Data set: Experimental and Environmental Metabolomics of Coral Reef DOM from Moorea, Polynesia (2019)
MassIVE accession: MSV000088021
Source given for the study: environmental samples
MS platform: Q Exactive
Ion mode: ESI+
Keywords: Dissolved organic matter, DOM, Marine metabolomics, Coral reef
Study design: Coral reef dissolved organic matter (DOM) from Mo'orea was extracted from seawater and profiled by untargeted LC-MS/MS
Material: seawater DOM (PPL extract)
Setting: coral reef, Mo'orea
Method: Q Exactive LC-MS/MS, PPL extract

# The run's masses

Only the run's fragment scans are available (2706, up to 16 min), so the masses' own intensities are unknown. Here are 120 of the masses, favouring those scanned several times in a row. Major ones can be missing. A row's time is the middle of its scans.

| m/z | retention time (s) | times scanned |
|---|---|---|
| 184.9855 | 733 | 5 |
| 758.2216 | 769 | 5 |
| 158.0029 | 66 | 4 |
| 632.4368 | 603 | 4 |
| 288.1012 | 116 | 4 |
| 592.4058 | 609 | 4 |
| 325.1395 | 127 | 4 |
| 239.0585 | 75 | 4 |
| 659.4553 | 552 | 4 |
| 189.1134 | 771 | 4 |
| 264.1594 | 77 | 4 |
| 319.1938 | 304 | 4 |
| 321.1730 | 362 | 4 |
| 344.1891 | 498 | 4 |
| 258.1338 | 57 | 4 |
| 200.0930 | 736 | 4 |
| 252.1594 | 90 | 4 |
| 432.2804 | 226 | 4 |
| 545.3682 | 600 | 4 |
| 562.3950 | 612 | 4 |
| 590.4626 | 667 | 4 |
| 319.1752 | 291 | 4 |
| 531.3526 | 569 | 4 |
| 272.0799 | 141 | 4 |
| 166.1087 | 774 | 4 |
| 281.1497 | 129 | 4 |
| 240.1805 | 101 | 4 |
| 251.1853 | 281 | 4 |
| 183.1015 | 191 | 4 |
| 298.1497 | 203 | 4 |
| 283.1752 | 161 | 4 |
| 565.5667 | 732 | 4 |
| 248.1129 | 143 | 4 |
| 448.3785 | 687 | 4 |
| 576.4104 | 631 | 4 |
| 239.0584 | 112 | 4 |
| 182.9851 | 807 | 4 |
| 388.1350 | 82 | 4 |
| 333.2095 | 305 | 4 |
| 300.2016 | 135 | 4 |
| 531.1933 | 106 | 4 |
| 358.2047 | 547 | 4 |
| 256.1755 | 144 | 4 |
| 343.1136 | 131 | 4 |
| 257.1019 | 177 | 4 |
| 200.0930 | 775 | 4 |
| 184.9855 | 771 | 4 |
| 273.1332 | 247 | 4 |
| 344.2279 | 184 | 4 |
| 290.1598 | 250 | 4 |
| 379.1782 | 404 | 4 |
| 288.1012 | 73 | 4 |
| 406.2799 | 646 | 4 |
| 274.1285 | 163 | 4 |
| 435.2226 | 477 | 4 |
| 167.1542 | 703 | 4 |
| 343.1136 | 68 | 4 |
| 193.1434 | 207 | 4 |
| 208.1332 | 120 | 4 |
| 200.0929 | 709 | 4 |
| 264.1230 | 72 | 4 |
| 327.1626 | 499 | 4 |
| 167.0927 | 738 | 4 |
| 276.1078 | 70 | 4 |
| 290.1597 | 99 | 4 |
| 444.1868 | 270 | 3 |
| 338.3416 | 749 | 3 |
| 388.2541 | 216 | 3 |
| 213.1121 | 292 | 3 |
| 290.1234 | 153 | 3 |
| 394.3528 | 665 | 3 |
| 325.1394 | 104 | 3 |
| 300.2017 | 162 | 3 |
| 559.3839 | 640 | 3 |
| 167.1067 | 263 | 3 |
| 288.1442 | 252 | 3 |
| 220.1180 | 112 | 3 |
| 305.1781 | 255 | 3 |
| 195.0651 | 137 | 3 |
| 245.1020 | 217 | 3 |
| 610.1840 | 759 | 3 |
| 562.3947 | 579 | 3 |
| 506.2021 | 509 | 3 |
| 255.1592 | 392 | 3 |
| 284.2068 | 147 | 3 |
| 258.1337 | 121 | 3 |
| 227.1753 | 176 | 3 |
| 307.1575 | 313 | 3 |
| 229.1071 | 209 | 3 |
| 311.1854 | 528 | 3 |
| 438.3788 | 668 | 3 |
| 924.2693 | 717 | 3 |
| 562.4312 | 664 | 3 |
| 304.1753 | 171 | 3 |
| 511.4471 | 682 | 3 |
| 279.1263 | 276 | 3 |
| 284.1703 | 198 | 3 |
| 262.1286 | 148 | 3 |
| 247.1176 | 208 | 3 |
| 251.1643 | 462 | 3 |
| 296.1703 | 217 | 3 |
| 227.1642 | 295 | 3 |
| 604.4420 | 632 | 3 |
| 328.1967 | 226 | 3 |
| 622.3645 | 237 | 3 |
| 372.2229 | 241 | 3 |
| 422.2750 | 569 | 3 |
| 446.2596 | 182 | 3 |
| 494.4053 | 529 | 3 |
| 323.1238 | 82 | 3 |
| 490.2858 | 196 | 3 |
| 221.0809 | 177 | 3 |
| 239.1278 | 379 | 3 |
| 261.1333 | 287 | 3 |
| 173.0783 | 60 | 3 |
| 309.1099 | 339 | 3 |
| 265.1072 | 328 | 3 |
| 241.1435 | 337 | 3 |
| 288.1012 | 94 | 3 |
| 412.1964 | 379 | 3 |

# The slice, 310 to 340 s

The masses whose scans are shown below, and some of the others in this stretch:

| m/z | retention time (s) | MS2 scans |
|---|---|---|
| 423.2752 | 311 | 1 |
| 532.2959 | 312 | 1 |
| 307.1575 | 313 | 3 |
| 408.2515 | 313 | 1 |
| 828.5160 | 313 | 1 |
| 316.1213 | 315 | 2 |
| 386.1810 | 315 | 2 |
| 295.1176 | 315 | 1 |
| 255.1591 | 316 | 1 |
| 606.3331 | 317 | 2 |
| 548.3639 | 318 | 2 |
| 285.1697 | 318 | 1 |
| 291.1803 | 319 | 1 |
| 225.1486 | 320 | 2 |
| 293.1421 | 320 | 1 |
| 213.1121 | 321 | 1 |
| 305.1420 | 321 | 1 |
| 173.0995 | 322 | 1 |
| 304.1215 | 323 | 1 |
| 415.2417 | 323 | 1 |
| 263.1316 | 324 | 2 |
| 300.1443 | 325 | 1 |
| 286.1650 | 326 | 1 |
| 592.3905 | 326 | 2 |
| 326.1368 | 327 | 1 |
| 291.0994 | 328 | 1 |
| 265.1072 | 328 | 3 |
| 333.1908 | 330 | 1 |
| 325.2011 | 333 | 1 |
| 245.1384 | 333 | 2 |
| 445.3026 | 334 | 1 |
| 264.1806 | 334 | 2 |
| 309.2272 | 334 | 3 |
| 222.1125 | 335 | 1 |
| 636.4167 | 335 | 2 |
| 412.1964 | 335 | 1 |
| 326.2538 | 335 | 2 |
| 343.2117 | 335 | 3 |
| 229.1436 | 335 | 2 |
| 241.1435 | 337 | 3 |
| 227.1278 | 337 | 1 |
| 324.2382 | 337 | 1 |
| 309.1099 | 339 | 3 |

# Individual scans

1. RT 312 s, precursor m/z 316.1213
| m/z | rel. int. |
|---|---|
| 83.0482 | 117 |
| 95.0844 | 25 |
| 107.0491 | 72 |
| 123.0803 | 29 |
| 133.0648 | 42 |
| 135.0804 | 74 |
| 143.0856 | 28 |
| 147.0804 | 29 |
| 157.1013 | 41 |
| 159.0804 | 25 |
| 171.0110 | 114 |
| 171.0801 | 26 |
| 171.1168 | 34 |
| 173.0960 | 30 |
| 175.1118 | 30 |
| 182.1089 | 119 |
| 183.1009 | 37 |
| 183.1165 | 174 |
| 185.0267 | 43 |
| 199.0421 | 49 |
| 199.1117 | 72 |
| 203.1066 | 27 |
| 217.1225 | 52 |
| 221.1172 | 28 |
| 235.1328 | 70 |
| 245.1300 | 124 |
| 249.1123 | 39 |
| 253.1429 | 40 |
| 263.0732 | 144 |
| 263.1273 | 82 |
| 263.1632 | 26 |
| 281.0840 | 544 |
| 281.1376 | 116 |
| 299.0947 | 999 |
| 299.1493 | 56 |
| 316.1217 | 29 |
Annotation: Likely formula C14H18O5S ([M+NH4]+, ion C14H22NO5S+).
Peak assignments:
  316.1217 C14H22NO5S+ precursor
  299.0947 C14H19O5S+ loss of NH3
  281.0840 C14H17O4S+ loss of H2O + NH3
  263.0732 C14H15O3S+ loss of 2 H2O + NH3
  253.1429 C14H21O4+ loss of HNOS
  235.1328 C14H19O3+ loss of H3NO2S
  217.1225 C14H17O2+
  199.0421 C9H11O3S+ loss of C5H11NO2
  185.0267 C8H9O3S+ loss of C6H13NO2
  171.0110 C7H7O3S+ loss of C7H15NO2
  157.1013 C12H13+
  135.0804 C9H11O+ loss of C5H11NO4S
  133.0648 C9H9O+ loss of C5H13NO4S
  107.0491 C7H7O+
  83.0482 C5H7O+

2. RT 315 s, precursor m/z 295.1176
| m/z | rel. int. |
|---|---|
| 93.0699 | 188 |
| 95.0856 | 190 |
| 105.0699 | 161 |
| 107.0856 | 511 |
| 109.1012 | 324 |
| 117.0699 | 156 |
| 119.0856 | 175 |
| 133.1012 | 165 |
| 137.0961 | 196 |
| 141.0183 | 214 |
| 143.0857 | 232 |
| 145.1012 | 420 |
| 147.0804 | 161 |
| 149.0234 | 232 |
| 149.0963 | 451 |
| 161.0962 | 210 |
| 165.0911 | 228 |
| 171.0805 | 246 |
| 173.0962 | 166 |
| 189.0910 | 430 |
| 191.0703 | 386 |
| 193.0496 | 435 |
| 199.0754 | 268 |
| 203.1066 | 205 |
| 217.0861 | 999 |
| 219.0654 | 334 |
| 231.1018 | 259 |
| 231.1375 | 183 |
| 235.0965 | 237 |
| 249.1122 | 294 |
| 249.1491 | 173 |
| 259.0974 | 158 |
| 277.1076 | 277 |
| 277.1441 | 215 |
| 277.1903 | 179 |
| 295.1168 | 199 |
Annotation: Likely formula C15H18O6 ([M+H]+, ion C15H19O6+).
Peak assignments:
  295.1168 C15H19O6+ precursor
  277.1076 C15H17O5+ loss of H2O
  259.0974 C15H15O4+ loss of 2 H2O
  249.1122 C14H17O4+ loss of CH2O2
  235.0965 C13H15O4+ loss of C2H4O2
  231.1018 C14H15O3+ loss of CH2O2 + H2O
  219.0654 C12H11O4+ loss of C3H8O2
  217.0861 C13H13O3+ loss of C2H6O3
  203.1066 C13H15O2+ loss of C2H4O4
  199.0754 C13H11O2+
  193.0496 C10H9O4+ loss of C5H10O2
  191.0703 C11H11O3+ loss of C4H8O3
  189.0910 C12H13O2+ loss of C3H6O4
  173.0962 C12H13O+ loss of C3H6O5
  171.0805 C12H11O+ loss of C3H8O5
  165.0911 C10H13O2+ loss of C5H6O4
  161.0962 C11H13O+ loss of C4H6O5
  149.0963 C10H13O+ loss of C5H6O5
  149.0234 C8H5O3+ loss of C7H14O3
  147.0804 C10H11O+ loss of C5H8O5
  145.1012 C11H13+ loss of C4H6O6
  143.0857 C11H11+ loss of C4H8O6
  141.0183 C6H5O4+ loss of C9H14O2
  137.0961 C9H13O+ loss of C6H6O5
  133.1012 C10H13+ loss of C5H6O6
  119.0856 C9H11+ loss of C6H8O6
  117.0699 C9H9+ loss of C6H10O6
  109.1012 C8H13+ loss of C7H6O6
  107.0856 C8H11+ loss of C7H8O6
  105.0699 C8H9+ loss of C7H10O6
  95.0856 C7H11+
  93.0699 C7H9+

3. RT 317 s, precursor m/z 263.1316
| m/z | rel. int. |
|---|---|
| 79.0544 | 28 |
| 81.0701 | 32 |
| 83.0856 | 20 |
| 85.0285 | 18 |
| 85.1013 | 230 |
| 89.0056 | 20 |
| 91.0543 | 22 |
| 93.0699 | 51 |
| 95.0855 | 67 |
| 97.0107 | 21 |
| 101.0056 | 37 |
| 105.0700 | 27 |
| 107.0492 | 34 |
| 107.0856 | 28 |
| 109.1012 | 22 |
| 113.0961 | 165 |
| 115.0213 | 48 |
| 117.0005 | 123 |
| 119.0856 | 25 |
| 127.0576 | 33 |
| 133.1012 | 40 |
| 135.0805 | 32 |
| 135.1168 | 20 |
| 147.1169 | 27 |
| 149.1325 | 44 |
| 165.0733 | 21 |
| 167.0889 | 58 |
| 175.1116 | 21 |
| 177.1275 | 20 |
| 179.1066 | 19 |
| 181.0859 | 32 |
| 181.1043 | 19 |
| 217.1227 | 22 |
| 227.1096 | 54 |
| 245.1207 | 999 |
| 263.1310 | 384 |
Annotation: Precursor loses H2O to 245.1207. Ranked ion formulas (unconfirmed): C12H23O4S+, score 0.78. The first would be C12H22O4S as [M+H]+. If C12H23O4S+: peaks explained: 245.1207 C12H21O3S+, 227.1096 C12H19O2S+, 167.0889 C10H15S+, 149.1325 C11H17+, 133.1012 C10H13+, 117.0005 C4H5O2S+, 115.0213 C5H7OS+, 113.0961 C7H13O+, 95.0855 C7H11+, 93.0699 C7H9+, 85.1013 C6H13+.

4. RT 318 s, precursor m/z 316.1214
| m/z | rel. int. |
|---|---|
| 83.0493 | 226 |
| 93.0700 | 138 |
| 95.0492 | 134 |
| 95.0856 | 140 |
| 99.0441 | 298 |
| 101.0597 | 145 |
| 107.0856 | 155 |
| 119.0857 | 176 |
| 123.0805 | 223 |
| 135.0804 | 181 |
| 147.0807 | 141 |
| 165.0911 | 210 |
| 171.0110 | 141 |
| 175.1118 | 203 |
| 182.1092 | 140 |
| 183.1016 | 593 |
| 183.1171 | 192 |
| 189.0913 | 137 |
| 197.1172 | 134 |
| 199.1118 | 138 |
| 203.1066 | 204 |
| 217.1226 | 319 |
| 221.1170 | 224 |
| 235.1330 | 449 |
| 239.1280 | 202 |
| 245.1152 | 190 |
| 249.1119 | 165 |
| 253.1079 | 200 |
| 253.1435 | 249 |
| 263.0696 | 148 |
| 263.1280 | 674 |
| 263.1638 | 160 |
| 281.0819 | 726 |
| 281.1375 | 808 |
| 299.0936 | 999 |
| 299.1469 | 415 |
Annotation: Likely formula C14H18O5S ([M+NH4]+, ion C14H22NO5S+).
Peak assignments:
  253.1435 C14H21O4+ loss of HNOS
  253.1079 C13H17O5+ loss of CH5NS
  249.1119 C14H17O4+
  239.1280 C13H19O4+ loss of CH3NOS
  235.1330 C14H19O3+ loss of H3NO2S
  221.1170 C13H17O3+ loss of CH5NO2S
  217.1226 C14H17O2+
  203.1066 C13H15O2+
  197.1172 C11H17O3+ loss of C3H5NO2S
  189.0913 C12H13O2+
  183.1016 C10H15O3+ loss of C4H7NO2S
  175.1118 C12H15O+ loss of C2H7NO4S
  171.0110 C7H7O3S+ loss of C7H15NO2
  165.0911 C10H13O2+ loss of C4H9NO3S
  147.0807 C10H11O+ loss of C4H11NO4S
  135.0804 C9H11O+ loss of C5H11NO4S
  123.0805 C8H11O+ loss of C6H11NO4S
  119.0857 C9H11+ loss of C5H11NO5S
  107.0856 C8H11+
  101.0597 C5H9O2+
  99.0441 C5H7O2+
  95.0856 C7H11+
  95.0492 C6H7O+
  93.0700 C7H9+
  83.0493 C5H7O+

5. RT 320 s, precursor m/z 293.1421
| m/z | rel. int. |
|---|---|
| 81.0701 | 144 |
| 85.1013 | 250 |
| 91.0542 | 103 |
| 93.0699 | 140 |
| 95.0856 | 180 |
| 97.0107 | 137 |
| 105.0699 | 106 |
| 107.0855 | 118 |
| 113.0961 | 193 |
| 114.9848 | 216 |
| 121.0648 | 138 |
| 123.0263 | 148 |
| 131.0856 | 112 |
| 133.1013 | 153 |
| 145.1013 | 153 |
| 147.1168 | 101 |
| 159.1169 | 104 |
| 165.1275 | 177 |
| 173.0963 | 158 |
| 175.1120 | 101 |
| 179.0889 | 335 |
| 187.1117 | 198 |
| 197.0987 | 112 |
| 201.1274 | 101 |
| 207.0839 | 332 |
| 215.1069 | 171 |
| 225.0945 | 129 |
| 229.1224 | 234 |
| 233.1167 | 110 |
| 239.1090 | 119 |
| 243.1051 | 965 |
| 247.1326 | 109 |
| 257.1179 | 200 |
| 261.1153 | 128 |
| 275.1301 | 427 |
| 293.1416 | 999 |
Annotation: Precursor loses CH4O to 261.1153. Low-mass fragments fit 165.1275 C11H17O+, 159.1169 C12H15+, 147.1168 C11H15+, 145.1013 C11H13+, 133.1013 C10H13+, 131.0856 C10H11+, 121.0648 C8H9O+, 113.0961 C7H13O+, 107.0855 C8H11+, 105.0699 C8H9+, 95.0856 C7H11+, 93.0699 C7H9+, 91.0542 C7H7+, 85.1013 C6H13+, 81.0701 C6H9+.

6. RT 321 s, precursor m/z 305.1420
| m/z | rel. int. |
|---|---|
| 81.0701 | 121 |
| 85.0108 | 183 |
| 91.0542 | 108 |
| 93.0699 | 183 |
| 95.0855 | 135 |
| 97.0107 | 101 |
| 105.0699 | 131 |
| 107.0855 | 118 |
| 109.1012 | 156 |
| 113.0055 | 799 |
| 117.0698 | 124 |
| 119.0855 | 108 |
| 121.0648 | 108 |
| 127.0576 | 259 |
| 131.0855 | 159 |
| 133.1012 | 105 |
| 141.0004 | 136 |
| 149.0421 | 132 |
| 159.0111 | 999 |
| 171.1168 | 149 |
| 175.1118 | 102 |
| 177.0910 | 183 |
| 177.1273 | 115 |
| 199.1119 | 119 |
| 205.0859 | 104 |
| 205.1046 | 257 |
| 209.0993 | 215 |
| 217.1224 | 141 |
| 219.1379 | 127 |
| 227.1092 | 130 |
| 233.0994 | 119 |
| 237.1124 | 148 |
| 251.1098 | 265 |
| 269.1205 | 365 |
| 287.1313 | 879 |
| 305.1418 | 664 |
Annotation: Ion formula probably C14H25O5S+.
Peak assignments:
  305.1418 C14H25O5S+ precursor
  287.1313 C14H23O4S+ loss of H2O
  269.1205 C14H21O3S+ loss of 2 H2O
  251.1098 C14H19O2S+ loss of 3 H2O
  237.1124 C13H17O4+
  233.0994 C14H17OS+
  227.1092 C12H19O2S+ loss of C2H6O3
  219.1379 C14H19O2+
  217.1224 C14H17O2+
  209.0993 C12H17OS+
  205.1046 C13H17S+
  205.0859 C12H13O3+
  199.1119 C14H15O+
  177.1273 C12H17O+
  177.0910 C11H13O2+
  175.1118 C12H15O+
  171.1168 C13H15+
  159.0111 C6H7O3S+ loss of C8H18O2
  149.0421 C9H9S+
  141.0004 C6H5O2S+
  133.1012 C10H13+
  131.0855 C10H11+
  127.0576 C7H11S+ loss of C7H14O5
  121.0648 C8H9O+
  119.0855 C9H11+
  117.0698 C9H9+
  113.0055 C5H5OS+ loss of C9H20O4
  109.1012 C8H13+ loss of C6H12O5S
  107.0855 C8H11+ loss of C6H14O5S
  105.0699 C8H9+
  97.0107 C5H5S+
  95.0855 C7H11+
  93.0699 C7H9+
  91.0542 C7H7+
  85.0108 C4H5S+
  81.0701 C6H9+

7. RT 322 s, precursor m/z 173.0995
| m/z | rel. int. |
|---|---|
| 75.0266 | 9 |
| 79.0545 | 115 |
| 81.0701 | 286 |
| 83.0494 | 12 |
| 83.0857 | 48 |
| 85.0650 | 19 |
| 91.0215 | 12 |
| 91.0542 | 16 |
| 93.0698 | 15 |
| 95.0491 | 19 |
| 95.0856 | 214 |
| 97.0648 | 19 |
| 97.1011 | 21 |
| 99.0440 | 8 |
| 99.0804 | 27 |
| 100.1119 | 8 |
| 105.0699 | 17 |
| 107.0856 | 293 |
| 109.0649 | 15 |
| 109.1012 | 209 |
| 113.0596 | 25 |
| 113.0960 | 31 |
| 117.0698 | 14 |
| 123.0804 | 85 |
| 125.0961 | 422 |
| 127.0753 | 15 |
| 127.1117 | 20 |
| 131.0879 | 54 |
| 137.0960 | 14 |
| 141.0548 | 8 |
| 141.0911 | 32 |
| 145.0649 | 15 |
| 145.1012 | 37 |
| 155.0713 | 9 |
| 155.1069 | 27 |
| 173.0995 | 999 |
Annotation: The ion is C9H17OS+.
Peak assignments:
  173.0995 C9H17OS+ precursor
  127.1117 C8H15O+ loss of CH2S
  125.0961 C8H13O+ loss of CH4S
  123.0804 C8H11O+
  113.0960 C7H13O+ loss of C2H4S
  109.1012 C8H13+ loss of CH4OS
  107.0856 C8H11+
  99.0804 C6H11O+ loss of C3H6S
  97.1011 C7H13+ loss of C2H4OS
  97.0648 C6H9O+ loss of C3H8S
  95.0856 C7H11+ loss of C2H6OS
  95.0491 C6H7O+
  85.0650 C5H9O+ loss of C4H8S
  83.0857 C6H11+ loss of C3H6OS
  81.0701 C6H9+ loss of C3H8OS
  79.0545 C6H7+

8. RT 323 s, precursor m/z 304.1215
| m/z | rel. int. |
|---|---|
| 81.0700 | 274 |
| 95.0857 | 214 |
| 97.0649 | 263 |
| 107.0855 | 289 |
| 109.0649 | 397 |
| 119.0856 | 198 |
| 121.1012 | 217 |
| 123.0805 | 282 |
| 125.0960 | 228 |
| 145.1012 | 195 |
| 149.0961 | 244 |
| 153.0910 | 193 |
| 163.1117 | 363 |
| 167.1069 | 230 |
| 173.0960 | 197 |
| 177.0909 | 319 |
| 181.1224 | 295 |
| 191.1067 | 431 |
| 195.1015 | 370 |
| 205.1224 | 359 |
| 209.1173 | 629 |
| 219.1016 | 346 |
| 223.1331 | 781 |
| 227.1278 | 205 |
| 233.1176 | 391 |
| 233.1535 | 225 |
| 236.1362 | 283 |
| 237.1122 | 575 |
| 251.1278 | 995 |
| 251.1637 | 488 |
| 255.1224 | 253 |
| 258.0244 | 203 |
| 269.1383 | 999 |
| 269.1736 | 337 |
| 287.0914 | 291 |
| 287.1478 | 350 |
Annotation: Low-mass fragments fit 167.1069 C10H15O2+, 163.1117 C11H15O+, 153.0910 C9H13O2+, 149.0961 C10H13O+, 145.1012 C11H13+, 125.0960 C8H13O+, 123.0805 C8H11O+, 119.0856 C9H11+, 109.0649 C7H9O+, 107.0855 C8H11+, 97.0649 C6H9O+, 95.0857 C7H11+, 81.0700 C6H9+.

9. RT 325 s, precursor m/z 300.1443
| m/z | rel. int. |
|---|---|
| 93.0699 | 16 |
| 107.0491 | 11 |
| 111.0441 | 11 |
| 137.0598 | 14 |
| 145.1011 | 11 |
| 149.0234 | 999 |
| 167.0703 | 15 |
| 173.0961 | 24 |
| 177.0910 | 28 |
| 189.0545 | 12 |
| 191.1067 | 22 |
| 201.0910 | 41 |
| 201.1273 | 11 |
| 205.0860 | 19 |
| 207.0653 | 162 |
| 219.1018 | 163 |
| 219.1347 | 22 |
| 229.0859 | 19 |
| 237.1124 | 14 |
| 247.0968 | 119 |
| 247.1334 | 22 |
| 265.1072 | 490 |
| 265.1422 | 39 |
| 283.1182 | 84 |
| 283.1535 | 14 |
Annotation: Likely formula C14H18O6 ([M+NH4]+, ion C14H22NO6+). Likely class: Benzene and substituted derivatives.
Peak assignments:
  283.1182 C14H19O6+ loss of NH3
  265.1072 C14H17O5+ loss of H2O + NH3
  247.0968 C14H15O4+ loss of 2 H2O + NH3
  219.1018 C13H15O3+
  207.0653 C11H11O4+
  201.0910 C13H13O2+
  149.0234 C8H5O3+
Candidates for C14H18O6 [M+NH4]+, with the chance of each:
  20% bis(2-hydroxypropyl) benzene-1,2-dicarboxylate, CC(O)COC(=O)c1ccccc1C(=O)OCC(C)O
  3% bis(2-hydroxypropyl) benzene-1,3-dicarboxylate, CC(O)COC(=O)c1cccc(C(=O)OCC(C)O)c1
  77% not listed

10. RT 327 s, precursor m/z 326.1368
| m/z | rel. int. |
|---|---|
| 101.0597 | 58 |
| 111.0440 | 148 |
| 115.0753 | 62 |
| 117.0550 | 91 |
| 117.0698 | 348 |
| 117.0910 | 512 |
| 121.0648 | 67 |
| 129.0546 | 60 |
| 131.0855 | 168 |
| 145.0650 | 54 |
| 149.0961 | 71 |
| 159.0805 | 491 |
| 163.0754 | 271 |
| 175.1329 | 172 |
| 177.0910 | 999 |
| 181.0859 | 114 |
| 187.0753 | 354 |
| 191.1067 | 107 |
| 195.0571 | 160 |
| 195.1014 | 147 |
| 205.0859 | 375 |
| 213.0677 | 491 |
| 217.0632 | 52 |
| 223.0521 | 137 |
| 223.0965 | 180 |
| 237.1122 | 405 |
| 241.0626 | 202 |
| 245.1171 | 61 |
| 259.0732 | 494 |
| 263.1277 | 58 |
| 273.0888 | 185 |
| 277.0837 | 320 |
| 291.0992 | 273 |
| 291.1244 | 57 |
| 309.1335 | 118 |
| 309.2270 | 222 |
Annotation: Precursor loses H2O + NH3 to 291.0992. Low-mass fragments fit 149.0961 C10H13O+, 131.0855 C10H11+, 129.0546 C6H9O3+, 121.0648 C8H9O+, 117.0910 C6H13O2+, 117.0698 C9H9+, 117.0550 C5H9O3+, 115.0753 C6H11O2+, 111.0440 C6H7O2+, 101.0597 C5H9O2+. Ranked ion formulas (unconfirmed): C12H25NO7P+, score 0.34.

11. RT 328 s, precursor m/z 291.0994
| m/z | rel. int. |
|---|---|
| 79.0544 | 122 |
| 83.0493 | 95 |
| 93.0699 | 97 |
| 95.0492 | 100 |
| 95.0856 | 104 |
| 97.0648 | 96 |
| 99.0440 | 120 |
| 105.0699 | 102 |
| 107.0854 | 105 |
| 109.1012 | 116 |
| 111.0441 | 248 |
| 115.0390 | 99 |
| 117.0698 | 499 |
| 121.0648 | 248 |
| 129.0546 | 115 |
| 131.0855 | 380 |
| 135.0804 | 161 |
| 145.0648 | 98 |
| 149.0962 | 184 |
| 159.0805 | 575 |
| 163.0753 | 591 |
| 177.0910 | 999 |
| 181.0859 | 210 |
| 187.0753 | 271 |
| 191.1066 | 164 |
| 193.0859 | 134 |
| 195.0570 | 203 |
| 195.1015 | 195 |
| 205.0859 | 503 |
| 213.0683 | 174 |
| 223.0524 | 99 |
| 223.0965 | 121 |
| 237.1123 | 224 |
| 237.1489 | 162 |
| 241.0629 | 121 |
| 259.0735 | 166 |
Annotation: Reads as calcium adduct ion (CaC10H21NO6+).

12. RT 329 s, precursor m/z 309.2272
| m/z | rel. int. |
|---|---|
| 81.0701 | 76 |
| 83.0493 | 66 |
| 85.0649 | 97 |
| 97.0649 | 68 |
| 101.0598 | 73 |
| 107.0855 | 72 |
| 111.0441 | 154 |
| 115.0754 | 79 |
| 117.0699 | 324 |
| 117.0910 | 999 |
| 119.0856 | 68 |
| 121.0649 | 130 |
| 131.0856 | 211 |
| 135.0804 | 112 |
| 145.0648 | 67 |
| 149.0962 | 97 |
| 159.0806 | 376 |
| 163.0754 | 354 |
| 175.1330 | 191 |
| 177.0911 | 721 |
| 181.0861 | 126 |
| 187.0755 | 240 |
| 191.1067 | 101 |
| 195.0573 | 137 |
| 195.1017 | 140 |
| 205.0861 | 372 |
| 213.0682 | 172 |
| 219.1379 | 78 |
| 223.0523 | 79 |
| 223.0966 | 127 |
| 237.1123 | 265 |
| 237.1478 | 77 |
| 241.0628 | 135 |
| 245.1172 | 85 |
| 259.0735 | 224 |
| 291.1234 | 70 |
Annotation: Ion formula probably C15H33O6+. A better scan would help confirm this.

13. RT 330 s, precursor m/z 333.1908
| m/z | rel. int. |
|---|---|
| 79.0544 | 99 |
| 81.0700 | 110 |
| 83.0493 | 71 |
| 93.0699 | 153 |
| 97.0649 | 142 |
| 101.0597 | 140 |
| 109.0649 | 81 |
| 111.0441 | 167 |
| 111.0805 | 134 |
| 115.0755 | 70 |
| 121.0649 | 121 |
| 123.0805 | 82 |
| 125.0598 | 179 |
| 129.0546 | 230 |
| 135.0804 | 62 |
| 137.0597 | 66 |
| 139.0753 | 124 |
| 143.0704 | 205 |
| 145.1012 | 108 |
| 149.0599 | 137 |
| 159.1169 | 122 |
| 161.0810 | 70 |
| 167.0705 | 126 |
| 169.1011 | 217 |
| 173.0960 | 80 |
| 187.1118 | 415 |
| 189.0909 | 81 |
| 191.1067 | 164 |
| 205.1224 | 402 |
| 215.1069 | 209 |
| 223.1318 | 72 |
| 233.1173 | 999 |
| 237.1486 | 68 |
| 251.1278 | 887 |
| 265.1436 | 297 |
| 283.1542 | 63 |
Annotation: Likely formula C16H28O7 ([M+H]+, ion C16H29O7+).
Peak assignments:
  283.1542 C15H23O5+
  265.1436 C15H21O4+
  251.1278 C14H19O4+
  237.1486 C14H21O3+
  233.1173 C14H17O3+
  215.1069 C14H15O2+
  205.1224 C13H17O2+
  187.1118 C13H15O+
  173.0960 C12H13O+
  169.1011 C13H13+
  167.0705 C9H11O3+
  161.0810 C7H13O4+ loss of C9H16O3
  159.1169 C12H15+
  149.0599 C9H9O2+
  145.1012 C11H13+
  143.0704 C7H11O3+ loss of C9H18O4
  139.0753 C8H11O2+ loss of C8H18O5
  137.0597 C8H9O2+
  135.0804 C9H11O+
  129.0546 C6H9O3+
  125.0598 C7H9O2+
  123.0805 C8H11O+
  121.0649 C8H9O+
  115.0755 C6H11O2+
  111.0805 C7H11O+
  111.0441 C6H7O2+
  109.0649 C7H9O+
  101.0597 C5H9O2+
  97.0649 C6H9O+
  93.0699 C7H9+
  83.0493 C5H7O+
  81.0700 C6H9+
  79.0544 C6H7+

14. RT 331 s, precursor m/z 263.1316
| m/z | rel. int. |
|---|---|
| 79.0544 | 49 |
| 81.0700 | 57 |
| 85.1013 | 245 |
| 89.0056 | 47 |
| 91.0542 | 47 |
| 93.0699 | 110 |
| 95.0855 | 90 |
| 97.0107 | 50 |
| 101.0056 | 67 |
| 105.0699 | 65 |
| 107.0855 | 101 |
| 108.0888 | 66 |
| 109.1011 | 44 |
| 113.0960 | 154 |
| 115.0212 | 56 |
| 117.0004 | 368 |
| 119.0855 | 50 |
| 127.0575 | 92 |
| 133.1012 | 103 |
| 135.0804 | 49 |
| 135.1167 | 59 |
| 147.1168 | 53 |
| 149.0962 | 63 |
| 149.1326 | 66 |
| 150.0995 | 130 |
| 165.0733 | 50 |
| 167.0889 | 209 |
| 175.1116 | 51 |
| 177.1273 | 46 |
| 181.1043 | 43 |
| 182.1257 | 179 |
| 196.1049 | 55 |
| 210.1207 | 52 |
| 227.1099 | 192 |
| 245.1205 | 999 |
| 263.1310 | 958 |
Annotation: Precursor loses H2O to 245.1205, 2 H2O to 227.1099. Ranked ion formulas (unconfirmed): C12H23O4S+, score 0.70. The first would be C12H22O4S as [M+H]+. If C12H23O4S+: assigned ions: 245.1205 C12H21O3S+, 227.1099 C12H19O2S+, 181.1043 C11H17S+, 177.1273 C12H17O+, 175.1116 C12H15O+, 167.0889 C10H15S+, 165.0733 C10H13S+, 149.1326 C11H17+, 149.0962 C10H13O+, 147.1168 C11H15+, 135.1167 C10H15+, 135.0804 C9H11O+, 133.1012 C10H13+, 127.0575 C7H11S+, 119.0855 C9H11+, 117.0004 C4H5O2S+, 115.0212 C5H7OS+, 113.0960 C7H13O+, 109.1011 C8H13+, 107.0855 C8H11+, 105.0699 C8H9+, 101.0056 C4H5OS+, 97.0107 C5H5S+, 95.0855 C7H11+, 93.0699 C7H9+, 91.0542 C7H7+, 89.0056 C3H5OS+, 85.1013 C6H13+, 81.0700 C6H9+, 79.0544 C6H7+.

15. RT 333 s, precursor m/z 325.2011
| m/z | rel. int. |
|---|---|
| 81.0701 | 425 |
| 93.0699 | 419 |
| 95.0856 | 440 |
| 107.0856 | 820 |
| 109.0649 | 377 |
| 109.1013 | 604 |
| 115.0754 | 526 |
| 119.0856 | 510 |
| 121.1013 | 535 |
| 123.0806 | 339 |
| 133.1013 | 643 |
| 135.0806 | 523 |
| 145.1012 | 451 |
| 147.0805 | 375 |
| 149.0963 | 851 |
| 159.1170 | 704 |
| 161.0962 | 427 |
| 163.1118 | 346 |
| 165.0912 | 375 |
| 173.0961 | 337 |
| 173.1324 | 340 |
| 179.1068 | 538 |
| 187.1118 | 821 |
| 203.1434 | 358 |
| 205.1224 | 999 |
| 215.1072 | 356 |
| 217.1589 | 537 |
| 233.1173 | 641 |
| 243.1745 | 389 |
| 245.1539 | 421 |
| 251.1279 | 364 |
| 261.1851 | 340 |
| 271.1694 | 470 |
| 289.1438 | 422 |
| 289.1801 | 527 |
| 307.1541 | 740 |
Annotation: The ion is C18H29O5+.
Peak assignments:
  289.1801 C18H25O3+ loss of 2 H2O
  271.1694 C18H23O2+ loss of 3 H2O
  261.1851 C17H25O2+ loss of CH2O2 + H2O
  251.1279 C14H19O4+ loss of C4H10O
  245.1539 C16H21O2+
  243.1745 C17H23O+
  217.1589 C15H21O+ loss of C3H8O4
  205.1224 C13H17O2+ loss of C5H12O3
  203.1434 C14H19O+ loss of C4H10O4
  179.1068 C11H15O2+ loss of C7H14O3
  173.1324 C13H17+ loss of C5H12O5
  173.0961 C12H13O+
  165.0912 C10H13O2+ loss of C8H16O3
  163.1118 C11H15O+ loss of C7H14O4
  161.0962 C11H13O+ loss of C7H16O4
  159.1170 C12H15+ loss of C6H14O5
  149.0963 C10H13O+ loss of C8H16O4
  147.0805 C10H11O+ loss of C8H18O4
  145.1012 C11H13+ loss of C7H16O5
  135.0806 C9H11O+ loss of C9H18O4
  133.1013 C10H13+ loss of C8H16O5
  123.0806 C8H11O+
  119.0856 C9H11+
  115.0754 C6H11O2+
  109.1013 C8H13+
  109.0649 C7H9O+
  107.0856 C8H11+
  95.0856 C7H11+
  93.0699 C7H9+
  81.0701 C6H9+

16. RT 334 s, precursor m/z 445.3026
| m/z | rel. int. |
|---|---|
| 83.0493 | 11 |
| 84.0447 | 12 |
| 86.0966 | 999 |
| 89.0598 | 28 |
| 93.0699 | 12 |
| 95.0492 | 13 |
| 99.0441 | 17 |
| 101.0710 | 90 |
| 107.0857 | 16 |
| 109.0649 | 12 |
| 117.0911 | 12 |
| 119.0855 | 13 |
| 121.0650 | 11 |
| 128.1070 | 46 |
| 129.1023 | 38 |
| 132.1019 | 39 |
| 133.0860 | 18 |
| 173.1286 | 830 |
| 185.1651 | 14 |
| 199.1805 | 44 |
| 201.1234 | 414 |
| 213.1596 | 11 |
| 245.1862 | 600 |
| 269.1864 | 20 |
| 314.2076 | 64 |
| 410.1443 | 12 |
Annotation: Likely formula C21H40N4O6 ([M+H]+, ion C21H41N4O6+).
Peak assignments:
  314.2076 C15H28N3O4+ loss of C6H13NO2
  245.1862 C12H25N2O3+
  201.1234 C9H17N2O3+
  199.1805 C11H23N2O+
  173.1286 C8H17N2O2+
  128.1070 C7H14NO+
  101.0710 C4H9N2O+
  86.0966 C5H12N+

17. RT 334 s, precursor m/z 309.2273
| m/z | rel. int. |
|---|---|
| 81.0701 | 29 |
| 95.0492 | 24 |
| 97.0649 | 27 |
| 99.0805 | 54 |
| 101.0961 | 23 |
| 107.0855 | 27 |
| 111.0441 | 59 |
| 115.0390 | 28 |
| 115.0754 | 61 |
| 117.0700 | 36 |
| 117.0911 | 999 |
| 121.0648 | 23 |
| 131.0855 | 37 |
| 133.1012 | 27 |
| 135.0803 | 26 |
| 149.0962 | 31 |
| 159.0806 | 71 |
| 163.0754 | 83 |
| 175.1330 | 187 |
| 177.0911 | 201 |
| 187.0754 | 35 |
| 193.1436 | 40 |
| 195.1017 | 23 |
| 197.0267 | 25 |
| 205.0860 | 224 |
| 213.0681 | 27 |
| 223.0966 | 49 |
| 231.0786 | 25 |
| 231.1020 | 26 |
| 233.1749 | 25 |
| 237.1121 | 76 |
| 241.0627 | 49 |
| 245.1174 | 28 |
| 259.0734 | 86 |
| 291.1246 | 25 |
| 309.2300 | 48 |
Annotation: Ion formula probably C15H33O6+.
Peak assignments:
  309.2300 C15H33O6+ precursor
  175.1330 C9H19O3+ loss of C6H14O3
  117.0911 C6H13O2+ loss of C9H20O4
  115.0754 C6H11O2+
  111.0441 C6H7O2+
  99.0805 C6H11O+
Candidates for C15H32O6 [M+H]+, with the chance of each:
  15% PPG (5), CC(O)COC(C)COC(C)COC(C)COC(C)CO
  4% CC(O)COC(C)COCC(C)OCC(C)OCC(C)O
  81% not listed

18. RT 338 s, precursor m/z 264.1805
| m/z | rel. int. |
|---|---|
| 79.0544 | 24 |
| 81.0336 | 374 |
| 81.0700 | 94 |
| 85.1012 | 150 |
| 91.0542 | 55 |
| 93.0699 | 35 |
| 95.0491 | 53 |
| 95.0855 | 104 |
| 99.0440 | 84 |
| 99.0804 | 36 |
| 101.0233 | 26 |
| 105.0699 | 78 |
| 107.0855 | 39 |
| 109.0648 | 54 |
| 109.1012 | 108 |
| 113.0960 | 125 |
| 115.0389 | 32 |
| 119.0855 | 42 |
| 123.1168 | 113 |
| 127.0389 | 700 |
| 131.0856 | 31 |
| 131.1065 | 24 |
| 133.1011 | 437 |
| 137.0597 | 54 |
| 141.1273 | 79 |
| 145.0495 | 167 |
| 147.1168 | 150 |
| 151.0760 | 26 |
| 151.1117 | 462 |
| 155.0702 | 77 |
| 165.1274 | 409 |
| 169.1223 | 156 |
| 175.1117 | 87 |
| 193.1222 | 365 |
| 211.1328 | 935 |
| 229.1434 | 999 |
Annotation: Likely formula C12H22O5 ([M+NH4]+, ion C12H26NO5+).
Peak assignments:
  229.1434 C12H21O4+ loss of H2O + NH3
  211.1328 C12H19O3+ loss of 2 H2O + NH3
  193.1222 C12H17O2+
  175.1117 C12H15O+
  169.1223 C10H17O2+
  165.1274 C11H17O+
  151.1117 C10H15O+
  147.1168 C11H15+
  145.0495 C6H9O4+
  141.1273 C9H17O+ loss of C3H9NO4
  137.0597 C8H9O2+
  133.1011 C10H13+
  127.0389 C6H7O3+
  123.1168 C9H15+
  119.0855 C9H11+
  113.0960 C7H13O+ loss of C5H13NO4
  109.1012 C8H13+
  109.0648 C7H9O+
  105.0699 C8H9+
  99.0440 C5H7O2+
  95.0855 C7H11+
  95.0491 C6H7O+
  91.0542 C7H7+
  85.1012 C6H13+ loss of C6H13NO5
  81.0700 C6H9+
  81.0336 C5H5O+

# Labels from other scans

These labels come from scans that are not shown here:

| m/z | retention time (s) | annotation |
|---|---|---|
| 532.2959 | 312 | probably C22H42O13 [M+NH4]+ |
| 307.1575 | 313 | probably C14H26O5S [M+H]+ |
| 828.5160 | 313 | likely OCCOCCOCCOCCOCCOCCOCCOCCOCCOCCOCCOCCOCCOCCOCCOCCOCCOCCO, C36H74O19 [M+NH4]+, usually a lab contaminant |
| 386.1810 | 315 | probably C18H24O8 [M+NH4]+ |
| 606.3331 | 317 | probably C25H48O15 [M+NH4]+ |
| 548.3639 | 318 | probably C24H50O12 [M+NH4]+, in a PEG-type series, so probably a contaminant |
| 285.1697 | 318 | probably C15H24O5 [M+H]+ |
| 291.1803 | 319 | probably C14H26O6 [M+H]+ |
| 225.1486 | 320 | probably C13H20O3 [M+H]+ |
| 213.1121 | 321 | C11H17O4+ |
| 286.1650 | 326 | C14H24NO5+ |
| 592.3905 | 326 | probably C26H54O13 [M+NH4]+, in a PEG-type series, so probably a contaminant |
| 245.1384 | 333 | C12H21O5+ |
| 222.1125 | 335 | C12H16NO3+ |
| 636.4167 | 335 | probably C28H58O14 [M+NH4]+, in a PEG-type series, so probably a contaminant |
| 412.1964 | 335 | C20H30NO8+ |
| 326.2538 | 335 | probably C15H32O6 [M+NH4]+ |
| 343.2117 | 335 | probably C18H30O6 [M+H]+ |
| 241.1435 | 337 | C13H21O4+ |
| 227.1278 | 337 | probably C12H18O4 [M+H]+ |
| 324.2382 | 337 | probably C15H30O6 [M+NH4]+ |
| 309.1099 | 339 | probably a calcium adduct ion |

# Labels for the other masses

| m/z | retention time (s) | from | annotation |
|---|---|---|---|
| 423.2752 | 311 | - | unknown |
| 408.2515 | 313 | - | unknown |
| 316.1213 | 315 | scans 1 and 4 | probably C14H18O5S [M+NH4]+ |
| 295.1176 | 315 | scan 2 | probably C15H18O6 [M+H]+ |
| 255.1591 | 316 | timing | probably [M+H-2H2O]+ of the molecule that gives 291.1803 (C14H26O6) |
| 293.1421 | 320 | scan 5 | unknown |
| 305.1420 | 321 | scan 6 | tentatively C14H25O5S+ |
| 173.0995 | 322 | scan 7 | C9H17OS+ |
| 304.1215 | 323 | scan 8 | unknown |
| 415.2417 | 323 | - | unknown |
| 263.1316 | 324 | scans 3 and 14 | unknown |
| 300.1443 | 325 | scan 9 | probably C14H18O6 [M+NH4]+ |
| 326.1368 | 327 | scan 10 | unknown |
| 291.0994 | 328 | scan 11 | probably a calcium adduct ion |
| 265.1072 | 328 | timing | probably [M+H-H2O]+ of the molecule that gives 300.1443 (C14H18O6) |
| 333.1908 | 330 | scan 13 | probably C16H28O7 [M+H]+ |
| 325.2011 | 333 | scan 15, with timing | probably [M+H-H2O]+ of the molecule that gives 343.2117 (C18H30O6) |
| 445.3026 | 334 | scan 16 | probably C21H40N4O6 [M+H]+ |
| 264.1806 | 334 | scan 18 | probably C12H22O5 [M+NH4]+ |
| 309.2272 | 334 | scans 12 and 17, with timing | probably [M+H]+ of the molecule that gives 326.2538 (C15H32O6) |
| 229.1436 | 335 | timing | probably [M+H-H2O]+ of the molecule that gives 264.1806 (C12H22O5) |

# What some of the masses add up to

- At 319 s, 2 masses probably come from one molecule, C14H26O6: 291.1803 [M+H]+ and 255.1591 [M+H-2H2O]+.
- At 325 s, 2 masses probably come from one molecule, C14H18O6: 300.1443 [M+NH4]+ and 265.1072 [M+H-H2O]+.
- At 334 s, 2 masses probably come from one molecule, C12H22O5: 264.1806 [M+NH4]+ and 229.1436 [M+H-H2O]+.
- At 335 s, 2 masses probably come from one molecule, C15H32O6: 326.2538 [M+NH4]+ and 309.2272 [M+H]+.
- At 335 s, 2 masses probably come from one molecule, C18H30O6: 343.2117 [M+H]+ and 325.2011 [M+H-H2O]+.